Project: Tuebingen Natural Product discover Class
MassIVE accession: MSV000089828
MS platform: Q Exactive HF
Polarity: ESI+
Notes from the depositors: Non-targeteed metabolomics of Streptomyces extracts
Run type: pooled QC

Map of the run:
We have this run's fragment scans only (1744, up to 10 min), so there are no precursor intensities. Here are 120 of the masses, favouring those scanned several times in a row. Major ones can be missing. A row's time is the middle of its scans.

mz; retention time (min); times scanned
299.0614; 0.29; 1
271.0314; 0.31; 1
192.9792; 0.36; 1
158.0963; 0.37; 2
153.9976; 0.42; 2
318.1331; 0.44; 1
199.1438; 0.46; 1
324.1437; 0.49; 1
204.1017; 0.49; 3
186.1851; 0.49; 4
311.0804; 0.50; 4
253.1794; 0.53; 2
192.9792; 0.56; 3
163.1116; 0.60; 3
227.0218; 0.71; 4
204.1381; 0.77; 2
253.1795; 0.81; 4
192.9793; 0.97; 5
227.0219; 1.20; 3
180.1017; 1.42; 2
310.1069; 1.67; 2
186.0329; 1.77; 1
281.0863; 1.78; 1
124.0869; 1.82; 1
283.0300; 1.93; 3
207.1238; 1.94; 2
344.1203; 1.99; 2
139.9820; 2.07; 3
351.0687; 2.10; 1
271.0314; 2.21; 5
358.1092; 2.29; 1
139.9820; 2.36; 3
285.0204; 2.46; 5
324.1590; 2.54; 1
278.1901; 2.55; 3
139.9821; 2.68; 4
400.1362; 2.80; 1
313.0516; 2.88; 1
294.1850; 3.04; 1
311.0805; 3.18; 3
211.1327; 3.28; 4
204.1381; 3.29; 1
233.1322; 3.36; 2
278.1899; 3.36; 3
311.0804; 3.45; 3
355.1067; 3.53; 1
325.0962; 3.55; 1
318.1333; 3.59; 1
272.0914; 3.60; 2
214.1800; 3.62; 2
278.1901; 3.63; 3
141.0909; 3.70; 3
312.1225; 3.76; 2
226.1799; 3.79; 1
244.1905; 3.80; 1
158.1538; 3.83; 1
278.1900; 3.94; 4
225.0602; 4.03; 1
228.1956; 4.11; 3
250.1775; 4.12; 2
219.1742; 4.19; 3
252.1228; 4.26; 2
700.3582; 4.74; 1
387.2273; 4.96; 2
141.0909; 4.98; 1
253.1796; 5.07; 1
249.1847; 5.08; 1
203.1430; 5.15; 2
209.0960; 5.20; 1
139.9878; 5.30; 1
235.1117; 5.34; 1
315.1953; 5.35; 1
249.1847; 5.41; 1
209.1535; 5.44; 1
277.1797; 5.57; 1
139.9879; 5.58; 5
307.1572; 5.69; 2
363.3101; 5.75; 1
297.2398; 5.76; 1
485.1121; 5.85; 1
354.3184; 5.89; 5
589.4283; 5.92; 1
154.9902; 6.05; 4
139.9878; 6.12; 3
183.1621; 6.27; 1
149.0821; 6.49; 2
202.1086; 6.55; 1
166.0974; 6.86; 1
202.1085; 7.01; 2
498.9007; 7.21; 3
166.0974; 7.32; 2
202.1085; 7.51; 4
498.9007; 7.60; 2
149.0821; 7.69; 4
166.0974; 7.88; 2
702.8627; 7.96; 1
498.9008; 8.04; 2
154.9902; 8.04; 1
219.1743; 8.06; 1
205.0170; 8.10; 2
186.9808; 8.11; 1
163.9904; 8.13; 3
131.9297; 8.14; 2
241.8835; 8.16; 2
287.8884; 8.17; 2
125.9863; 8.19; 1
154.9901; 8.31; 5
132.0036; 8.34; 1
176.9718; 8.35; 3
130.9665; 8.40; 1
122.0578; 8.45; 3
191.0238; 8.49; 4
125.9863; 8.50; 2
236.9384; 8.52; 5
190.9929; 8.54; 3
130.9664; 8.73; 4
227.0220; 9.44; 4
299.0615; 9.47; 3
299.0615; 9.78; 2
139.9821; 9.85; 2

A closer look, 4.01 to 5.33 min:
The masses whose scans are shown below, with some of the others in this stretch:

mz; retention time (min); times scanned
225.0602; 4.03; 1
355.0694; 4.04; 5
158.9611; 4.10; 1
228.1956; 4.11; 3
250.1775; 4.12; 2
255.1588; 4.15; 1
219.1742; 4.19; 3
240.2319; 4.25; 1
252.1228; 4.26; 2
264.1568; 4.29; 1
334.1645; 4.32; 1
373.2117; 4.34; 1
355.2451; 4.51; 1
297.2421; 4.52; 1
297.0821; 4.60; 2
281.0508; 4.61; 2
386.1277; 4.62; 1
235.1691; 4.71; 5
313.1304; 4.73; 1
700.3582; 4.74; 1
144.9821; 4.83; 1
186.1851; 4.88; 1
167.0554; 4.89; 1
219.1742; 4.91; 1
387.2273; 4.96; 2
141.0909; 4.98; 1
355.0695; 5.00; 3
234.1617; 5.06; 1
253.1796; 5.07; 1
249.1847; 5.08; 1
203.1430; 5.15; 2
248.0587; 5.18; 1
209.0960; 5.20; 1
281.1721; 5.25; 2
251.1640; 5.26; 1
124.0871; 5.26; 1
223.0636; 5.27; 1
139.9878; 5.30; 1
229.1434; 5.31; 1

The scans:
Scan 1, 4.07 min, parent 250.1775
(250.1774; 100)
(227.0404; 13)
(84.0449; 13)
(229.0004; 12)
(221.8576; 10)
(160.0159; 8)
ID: Ion formula C13H25NNaO2+; adduct and structure open. This ion alone may not settle the call.

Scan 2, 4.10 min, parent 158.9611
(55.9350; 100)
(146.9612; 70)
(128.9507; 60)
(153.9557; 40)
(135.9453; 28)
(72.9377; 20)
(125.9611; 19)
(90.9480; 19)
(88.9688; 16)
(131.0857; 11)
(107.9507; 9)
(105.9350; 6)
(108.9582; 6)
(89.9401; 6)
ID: Reads as inorganic or metal-containing ion.

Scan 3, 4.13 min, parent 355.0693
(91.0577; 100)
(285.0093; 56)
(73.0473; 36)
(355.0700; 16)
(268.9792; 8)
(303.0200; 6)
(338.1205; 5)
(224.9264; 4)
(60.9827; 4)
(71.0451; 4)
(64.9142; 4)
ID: Reads as siloxane background ion.

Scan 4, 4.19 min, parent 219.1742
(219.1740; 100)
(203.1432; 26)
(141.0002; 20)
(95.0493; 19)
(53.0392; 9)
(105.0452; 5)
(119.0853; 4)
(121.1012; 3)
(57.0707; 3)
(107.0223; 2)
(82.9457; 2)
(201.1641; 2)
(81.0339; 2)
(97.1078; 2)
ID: C15H23O+; most likely C15H22O as [M+H]+. No structure assigned.
Assigned peaks:
- 53.0392 C4H5+ loss of C11H18O
- 57.0707 C4H9+ loss of C11H14O
- 81.0339 C5H5O+ loss of C10H18
- 95.0493 C6H7O+ loss of C9H16
- 119.0853 C9H11+ loss of C6H12O
- 121.1012 C9H13+ loss of C6H10O
- 201.1641 C15H21+ loss of H2O
- 203.1432 C14H19O+ loss of CH4
- 219.1740 C15H23O+ (precursor)

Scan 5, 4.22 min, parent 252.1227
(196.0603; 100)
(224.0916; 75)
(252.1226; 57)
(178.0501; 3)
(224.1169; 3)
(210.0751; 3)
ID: [M+H]+ of C13H17NO4, probably CCOC(=O)c1cc(C(=O)OCC)c(C)nc1C.
Assigned peaks:
- 196.0603 C9H10NO4+ loss of C4H8
- 224.0916 C11H14NO4+ loss of C2H4
- 252.1226 C13H18NO4+ (precursor)
Structure candidates for C13H17NO4 [M+H]+, most likely first:
- 0.73 CCOC(=O)c1cc(C(=O)OCC)c(C)nc1C
- 0.08 diethyl 2-ethylpyridine-3,5-dicarboxylate, CCOC(=O)c1cnc(CC)c(C(=O)OCC)c1
- 0.19 not listed

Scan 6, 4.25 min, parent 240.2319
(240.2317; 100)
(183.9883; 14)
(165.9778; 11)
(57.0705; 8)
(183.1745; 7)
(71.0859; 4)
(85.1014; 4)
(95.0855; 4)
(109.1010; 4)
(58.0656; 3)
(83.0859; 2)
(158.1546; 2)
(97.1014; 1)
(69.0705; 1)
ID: Best ion formula, uncertain: C15H30NO+.
Assigned peaks:
- 57.0705 C4H9+ loss of C11H21NO
- 58.0656 C3H8N+ loss of C12H22O
- 69.0705 C5H9+ loss of C10H21NO
- 71.0859 C5H11+ loss of C10H19NO
- 83.0859 C6H11+ loss of C9H19NO
- 85.1014 C6H13+ loss of C9H17NO
- 95.0855 C7H11+ loss of C8H19NO
- 97.1014 C7H13+ loss of C8H17NO
- 109.1010 C8H13+ loss of C7H17NO
- 158.1546 C9H20NO+ loss of C6H10
- 183.1745 C12H23O+ loss of C3H7N
- 240.2317 C15H30NO+ (precursor)

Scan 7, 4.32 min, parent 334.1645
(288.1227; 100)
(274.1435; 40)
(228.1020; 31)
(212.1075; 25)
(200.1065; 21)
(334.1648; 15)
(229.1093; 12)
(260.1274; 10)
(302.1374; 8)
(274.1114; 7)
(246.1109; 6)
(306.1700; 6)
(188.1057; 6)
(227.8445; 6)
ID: C18H24NO5+; most likely C18H23NO5 as [M+H]+. No structure assigned.
Assigned peaks:
- 200.1065 C13H14NO+ loss of C5H10O4
- 212.1075 C14H14NO+ loss of C4H10O4
- 228.1020 C14H14NO2+ loss of C4H10O3
- 229.1093 C14H15NO2+•
- 274.1435 C16H20NO3+ loss of C2H4O2
- 288.1227 C16H18NO4+ loss of C2H6O
- 306.1700 C17H24NO4+ loss of CO
- 334.1648 C18H24NO5+ (precursor)

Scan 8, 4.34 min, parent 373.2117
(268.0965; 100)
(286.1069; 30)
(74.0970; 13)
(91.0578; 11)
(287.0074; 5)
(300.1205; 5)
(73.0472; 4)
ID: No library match. Candidate ion formulas, none certain: C21H29N2O4+ 0.14. Fragments with one fitting formula: 74.0970 C4H12N+.

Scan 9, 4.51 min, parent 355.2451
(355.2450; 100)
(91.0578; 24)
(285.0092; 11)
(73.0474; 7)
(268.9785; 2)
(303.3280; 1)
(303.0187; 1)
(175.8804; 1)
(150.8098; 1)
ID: Reads as siloxane background ion.

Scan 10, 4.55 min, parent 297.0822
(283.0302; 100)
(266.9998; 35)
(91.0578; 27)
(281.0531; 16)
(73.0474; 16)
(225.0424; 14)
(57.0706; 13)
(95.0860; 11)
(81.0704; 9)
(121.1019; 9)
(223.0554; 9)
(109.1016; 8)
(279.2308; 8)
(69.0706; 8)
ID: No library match. No formula scored well. Fragments with one fitting formula: 95.0860 C7H11+, 81.0704 C6H9+.

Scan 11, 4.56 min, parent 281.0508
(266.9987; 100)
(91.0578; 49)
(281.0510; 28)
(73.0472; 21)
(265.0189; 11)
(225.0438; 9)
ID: Reads as siloxane background ion.

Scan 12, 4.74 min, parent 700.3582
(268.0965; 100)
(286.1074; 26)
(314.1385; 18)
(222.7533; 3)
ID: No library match. Candidate ion formulas, none certain: C36H56NNaO9P+ 0.16.

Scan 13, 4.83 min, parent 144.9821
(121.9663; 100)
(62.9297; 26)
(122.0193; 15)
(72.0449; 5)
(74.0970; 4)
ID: Reads as inorganic or metal-containing ion.

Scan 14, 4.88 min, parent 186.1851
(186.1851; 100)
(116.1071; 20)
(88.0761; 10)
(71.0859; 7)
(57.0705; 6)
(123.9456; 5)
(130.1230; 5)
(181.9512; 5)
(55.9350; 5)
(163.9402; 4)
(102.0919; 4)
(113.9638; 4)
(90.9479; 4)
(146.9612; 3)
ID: C11H24NO+; most likely C11H23NO as [M+H]+. No structure assigned.
Assigned peaks:
- 57.0705 C4H9+ loss of C7H15NO
- 71.0859 C5H11+ loss of C6H13NO
- 88.0761 C4H10NO+ loss of C7H14
- 102.0919 C5H12NO+ loss of C6H12
- 116.1071 C6H14NO+ loss of C5H10
- 130.1230 C7H16NO+ loss of C4H8
- 186.1851 C11H24NO+ (precursor)

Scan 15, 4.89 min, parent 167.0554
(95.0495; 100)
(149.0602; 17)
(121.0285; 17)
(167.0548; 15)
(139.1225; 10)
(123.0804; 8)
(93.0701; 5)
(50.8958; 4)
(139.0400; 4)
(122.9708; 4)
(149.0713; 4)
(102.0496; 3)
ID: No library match. No formula scored well.

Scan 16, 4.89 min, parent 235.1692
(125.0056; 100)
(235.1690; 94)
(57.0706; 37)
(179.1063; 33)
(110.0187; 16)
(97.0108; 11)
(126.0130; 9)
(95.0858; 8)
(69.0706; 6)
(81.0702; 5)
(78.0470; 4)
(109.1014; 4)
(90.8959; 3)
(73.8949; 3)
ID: Best ion formula, uncertain: C15H23O2+.

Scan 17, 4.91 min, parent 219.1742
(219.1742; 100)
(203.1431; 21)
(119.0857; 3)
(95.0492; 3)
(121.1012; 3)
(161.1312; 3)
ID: Ion formula C15H23O+; adduct and structure open.
Assigned peaks:
- 95.0492 C6H7O+ loss of C9H16
- 119.0857 C9H11+ loss of C6H12O
- 121.1012 C9H13+ loss of C6H10O
- 203.1431 C14H19O+ loss of CH4
- 219.1742 C15H23O+ (precursor)

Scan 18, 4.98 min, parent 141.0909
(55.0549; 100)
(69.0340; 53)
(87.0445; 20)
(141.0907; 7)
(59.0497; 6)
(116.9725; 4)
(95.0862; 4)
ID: Ion formula C8H13O2+; adduct and structure open.
Assigned peaks:
- 55.0549 C4H7+ loss of C4H6O2
- 59.0497 C3H7O+ loss of C5H6O
- 69.0340 C4H5O+ loss of C4H8O
- 87.0445 C4H7O2+ loss of C4H6
- 141.0907 C8H13O2+ (precursor)

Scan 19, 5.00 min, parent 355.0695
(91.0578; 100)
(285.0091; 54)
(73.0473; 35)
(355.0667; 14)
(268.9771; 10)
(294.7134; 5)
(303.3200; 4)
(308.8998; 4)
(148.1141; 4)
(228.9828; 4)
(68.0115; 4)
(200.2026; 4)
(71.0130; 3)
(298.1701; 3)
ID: Reads as siloxane background ion.

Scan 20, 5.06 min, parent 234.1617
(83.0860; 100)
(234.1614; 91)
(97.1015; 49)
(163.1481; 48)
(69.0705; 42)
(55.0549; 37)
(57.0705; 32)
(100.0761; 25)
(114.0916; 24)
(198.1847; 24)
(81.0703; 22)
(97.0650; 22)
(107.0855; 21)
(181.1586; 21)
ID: Best ion formula, uncertain: C12H25ClNO+.
Assigned peaks:
- 55.0549 C4H7+ loss of C8H18ClNO
- 57.0705 C4H9+ loss of C8H16ClNO
- 69.0705 C5H9+ loss of C7H16ClNO
- 81.0703 C6H9+
- 83.0860 C6H11+ loss of C6H14ClNO
- 97.0650 C6H9O+
- 97.1015 C7H13+ loss of C5H12ClNO
- 100.0761 C5H10NO+ loss of C7H15Cl
- 107.0855 C8H11+
- 114.0916 C6H12NO+ loss of C6H13Cl
- 198.1847 C12H24NO+ loss of HCl
- 234.1614 C12H25ClNO+ (precursor)
Structure candidates for C12H24ClNO [M+H]+, most likely first:
- 0.37 12-chlorododecanamide, NC(=O)CCCCCCCCCCCCl
- 0.63 not listed

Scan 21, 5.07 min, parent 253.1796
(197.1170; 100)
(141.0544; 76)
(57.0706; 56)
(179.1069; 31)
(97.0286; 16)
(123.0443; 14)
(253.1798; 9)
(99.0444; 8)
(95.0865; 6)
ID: C15H25O3+; most likely C15H24O3 as [M+H]+. No structure assigned.
Assigned peaks:
- 57.0706 C4H9+ loss of C11H16O3
- 95.0865 C7H11+ loss of C8H14O3
- 97.0286 C5H5O2+ loss of C10H20O
- 99.0444 C5H7O2+ loss of C10H18O
- 123.0443 C7H7O2+ loss of C8H18O
- 141.0544 C7H9O3+ loss of C8H16
- 179.1069 C11H15O2+ loss of C4H10O
- 197.1170 C11H17O3+ loss of C4H8
- 253.1798 C15H25O3+ (precursor)
Structure candidates for C15H24O3 [M+H]+, most likely first:
- 0.07 5,7-ditert-butyl-8-oxabicyclo[3.2.1]octane-3,6-dione, CC(C)(C)C1C(=O)C2(C(C)(C)C)CC(=O)CC1O2
- 0.04 CC(C)(C)CC(=O)C=CC=CC(=O)OC(C)(C)C (in silico)
- 0.89 not listed

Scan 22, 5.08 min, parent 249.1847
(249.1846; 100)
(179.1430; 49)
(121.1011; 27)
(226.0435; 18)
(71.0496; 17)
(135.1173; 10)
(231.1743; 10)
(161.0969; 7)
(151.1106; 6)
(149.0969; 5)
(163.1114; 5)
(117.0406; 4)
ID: C16H25O2+; most likely C16H24O2 as [M+H]+. No structure assigned.
Assigned peaks:
- 71.0496 C4H7O+ loss of C12H18O
- 121.1011 C9H13+ loss of C7H12O2
- 135.1173 C10H15+ loss of C6H10O2
- 149.0969 C10H13O+ loss of C6H12O
- 161.0969 C11H13O+ loss of C5H12O
- 163.1114 C11H15O+ loss of C5H10O
- 179.1430 C12H19O+ loss of C4H6O
- 231.1743 C16H23O+ loss of H2O
- 249.1846 C16H25O2+ (precursor)

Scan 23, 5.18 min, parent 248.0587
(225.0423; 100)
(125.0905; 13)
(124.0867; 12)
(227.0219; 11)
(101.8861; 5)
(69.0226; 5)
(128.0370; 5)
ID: Reads as siloxane background ion.

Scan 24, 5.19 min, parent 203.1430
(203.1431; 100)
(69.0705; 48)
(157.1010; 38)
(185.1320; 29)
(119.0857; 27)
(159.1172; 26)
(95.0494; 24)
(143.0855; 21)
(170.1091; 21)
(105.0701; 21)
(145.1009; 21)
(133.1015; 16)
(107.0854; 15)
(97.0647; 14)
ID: Ion formula C14H19O+; adduct and structure open.
Assigned peaks:
- 69.0705 C5H9+ loss of C9H10O
- 95.0494 C6H7O+ loss of C8H12
- 97.0647 C6H9O+ loss of C8H10
- 105.0701 C8H9+ loss of C6H10O
- 107.0854 C8H11+ loss of C6H8O
- 119.0857 C9H11+ loss of C5H8O
- 133.1015 C10H13+ loss of C4H6O
- 143.0855 C11H11+ loss of C3H8O
- 145.1009 C11H13+ loss of C3H6O
- 157.1010 C12H13+ loss of C2H6O
- 159.1172 C12H15+ loss of C2H4O
- 170.1091 C13H14+•
- 185.1320 C14H17+ loss of H2O
- 203.1431 C14H19O+ (precursor)

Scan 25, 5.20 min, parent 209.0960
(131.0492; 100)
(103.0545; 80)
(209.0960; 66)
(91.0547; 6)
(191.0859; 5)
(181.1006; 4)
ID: C15H13O+; most likely C15H12O as [M+H]+. No structure assigned.
Assigned peaks:
- 91.0547 C7H7+ loss of C8H6O
- 103.0545 C8H7+ loss of C7H6O
- 131.0492 C9H7O+ loss of C6H6
- 191.0859 C15H11+ loss of H2O
- 209.0960 C15H13O+ (precursor)
Structure candidates for C15H12O [M+H]+, most likely first:
- 0.09 Chalcone, O=C(C=Cc1ccccc1)c1ccccc1
- 0.08 3,3-diphenylprop-1-en-1-one, O=C=CC(c1ccccc1)c1ccccc1
- 0.83 not listed

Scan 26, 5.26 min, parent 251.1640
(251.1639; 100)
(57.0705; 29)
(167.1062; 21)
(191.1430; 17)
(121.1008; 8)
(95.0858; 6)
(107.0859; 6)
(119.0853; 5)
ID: C15H23O3+; most likely C15H22O3 as [M+H]+. No structure assigned.
Assigned peaks:
- 57.0705 C4H9+ loss of C11H14O3
- 95.0858 C7H11+ loss of C8H12O3
- 107.0859 C8H11+ loss of C7H12O3
- 119.0853 C9H11+ loss of C6H12O3
- 121.1008 C9H13+ loss of C6H10O3
- 167.1062 C10H15O2+ loss of C5H8O
- 191.1430 C13H19O+ loss of C2H4O2
- 251.1639 C15H23O3+ (precursor)
Structure candidates for C15H22O3 [M+H]+, most likely first:
- 0.14 CC1=CC(C)(C)C(C=O)=CC1OC(=O)CC(C)C
- 0.04 COCC1=CC=C(OC(=O)C(C)(C)C)C(C)=CC1
- 0.82 not listed

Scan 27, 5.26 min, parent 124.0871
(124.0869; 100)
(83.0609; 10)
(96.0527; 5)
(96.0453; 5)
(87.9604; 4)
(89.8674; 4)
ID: Best ion formula, uncertain: C6H10N3+.

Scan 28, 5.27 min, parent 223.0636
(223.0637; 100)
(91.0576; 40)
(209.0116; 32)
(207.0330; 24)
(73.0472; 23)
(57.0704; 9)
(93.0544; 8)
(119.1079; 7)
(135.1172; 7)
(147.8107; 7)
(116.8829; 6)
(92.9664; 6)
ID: Reads as siloxane background ion.

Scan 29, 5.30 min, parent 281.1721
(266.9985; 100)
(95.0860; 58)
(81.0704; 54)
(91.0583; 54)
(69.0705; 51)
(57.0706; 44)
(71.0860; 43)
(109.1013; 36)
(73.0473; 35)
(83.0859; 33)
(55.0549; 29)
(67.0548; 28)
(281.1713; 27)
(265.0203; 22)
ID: Best ion formula, uncertain: C14H26NaO4+.
Assigned peaks:
- 55.0549 C4H7+
- 57.0706 C4H9+
- 67.0548 C5H7+
- 69.0705 C5H9+
- 71.0860 C5H11+
- 81.0704 C6H9+
- 83.0859 C6H11+ loss of C8H15NaO4
- 95.0860 C7H11+ loss of C7H15NaO4
- 109.1013 C8H13+ loss of C6H13NaO4
- 281.1713 C14H26NaO4+ (precursor)
Structure candidates for C14H26O4 [M+Na]+, most likely first:
- 0.19 Tetradecanedioic acid, O=C(O)CCCCCCCCCCCCC(=O)O
- 0.81 not listed

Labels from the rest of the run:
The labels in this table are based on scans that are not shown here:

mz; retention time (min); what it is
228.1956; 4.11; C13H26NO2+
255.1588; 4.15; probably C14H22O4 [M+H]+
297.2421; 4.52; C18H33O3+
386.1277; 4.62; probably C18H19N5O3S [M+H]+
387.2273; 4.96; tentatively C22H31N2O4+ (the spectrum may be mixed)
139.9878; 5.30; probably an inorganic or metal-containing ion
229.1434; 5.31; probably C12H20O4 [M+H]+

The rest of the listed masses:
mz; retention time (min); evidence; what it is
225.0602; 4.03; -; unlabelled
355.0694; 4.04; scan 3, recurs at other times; probably a siloxane background ion (perhaps background, or a peak's tail)
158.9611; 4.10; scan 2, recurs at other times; probably an inorganic or metal-containing ion (perhaps background, or a peak's tail)
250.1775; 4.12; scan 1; probably C13H25NNaO2+
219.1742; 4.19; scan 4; probably C15H22O [M+H]+
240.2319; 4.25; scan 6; tentatively C15H30NO+
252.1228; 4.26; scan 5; likely CCOC(=O)c1cc(C(=O)OCC)c(C)nc1C, C13H17NO4 [M+H]+
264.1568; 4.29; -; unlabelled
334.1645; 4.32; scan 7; probably C18H23NO5 [M+H]+
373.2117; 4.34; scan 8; unlabelled
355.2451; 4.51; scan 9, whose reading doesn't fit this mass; unlabelled
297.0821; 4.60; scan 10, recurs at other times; unlabelled (perhaps background, or a peak's tail)
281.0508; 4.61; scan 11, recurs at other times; probably a siloxane background ion (perhaps background, or a peak's tail)
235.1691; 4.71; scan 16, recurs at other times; tentatively C15H23O2+ (perhaps background, or a peak's tail)
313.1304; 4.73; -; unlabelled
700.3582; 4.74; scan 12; unlabelled
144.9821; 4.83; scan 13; probably an inorganic or metal-containing ion
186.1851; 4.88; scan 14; probably C11H23NO [M+H]+
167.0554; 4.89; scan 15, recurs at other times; unlabelled (perhaps background, or a peak's tail)
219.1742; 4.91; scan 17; C15H23O+
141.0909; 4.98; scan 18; C8H13O2+
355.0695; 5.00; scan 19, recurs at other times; probably a siloxane background ion (perhaps background, or a peak's tail)
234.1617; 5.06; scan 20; tentatively C12H25ClNO+
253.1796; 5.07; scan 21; probably C15H24O3 [M+H]+
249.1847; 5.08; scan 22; probably C16H24O2 [M+H]+
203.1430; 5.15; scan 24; C14H19O+
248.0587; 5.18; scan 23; probably a siloxane background ion
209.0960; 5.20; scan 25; probably C15H12O [M+H]+
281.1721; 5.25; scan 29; tentatively C14H26NaO4+
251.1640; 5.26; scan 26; probably C15H22O3 [M+H]+
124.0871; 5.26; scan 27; tentatively C6H10N3+
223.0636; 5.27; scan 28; probably a siloxane background ion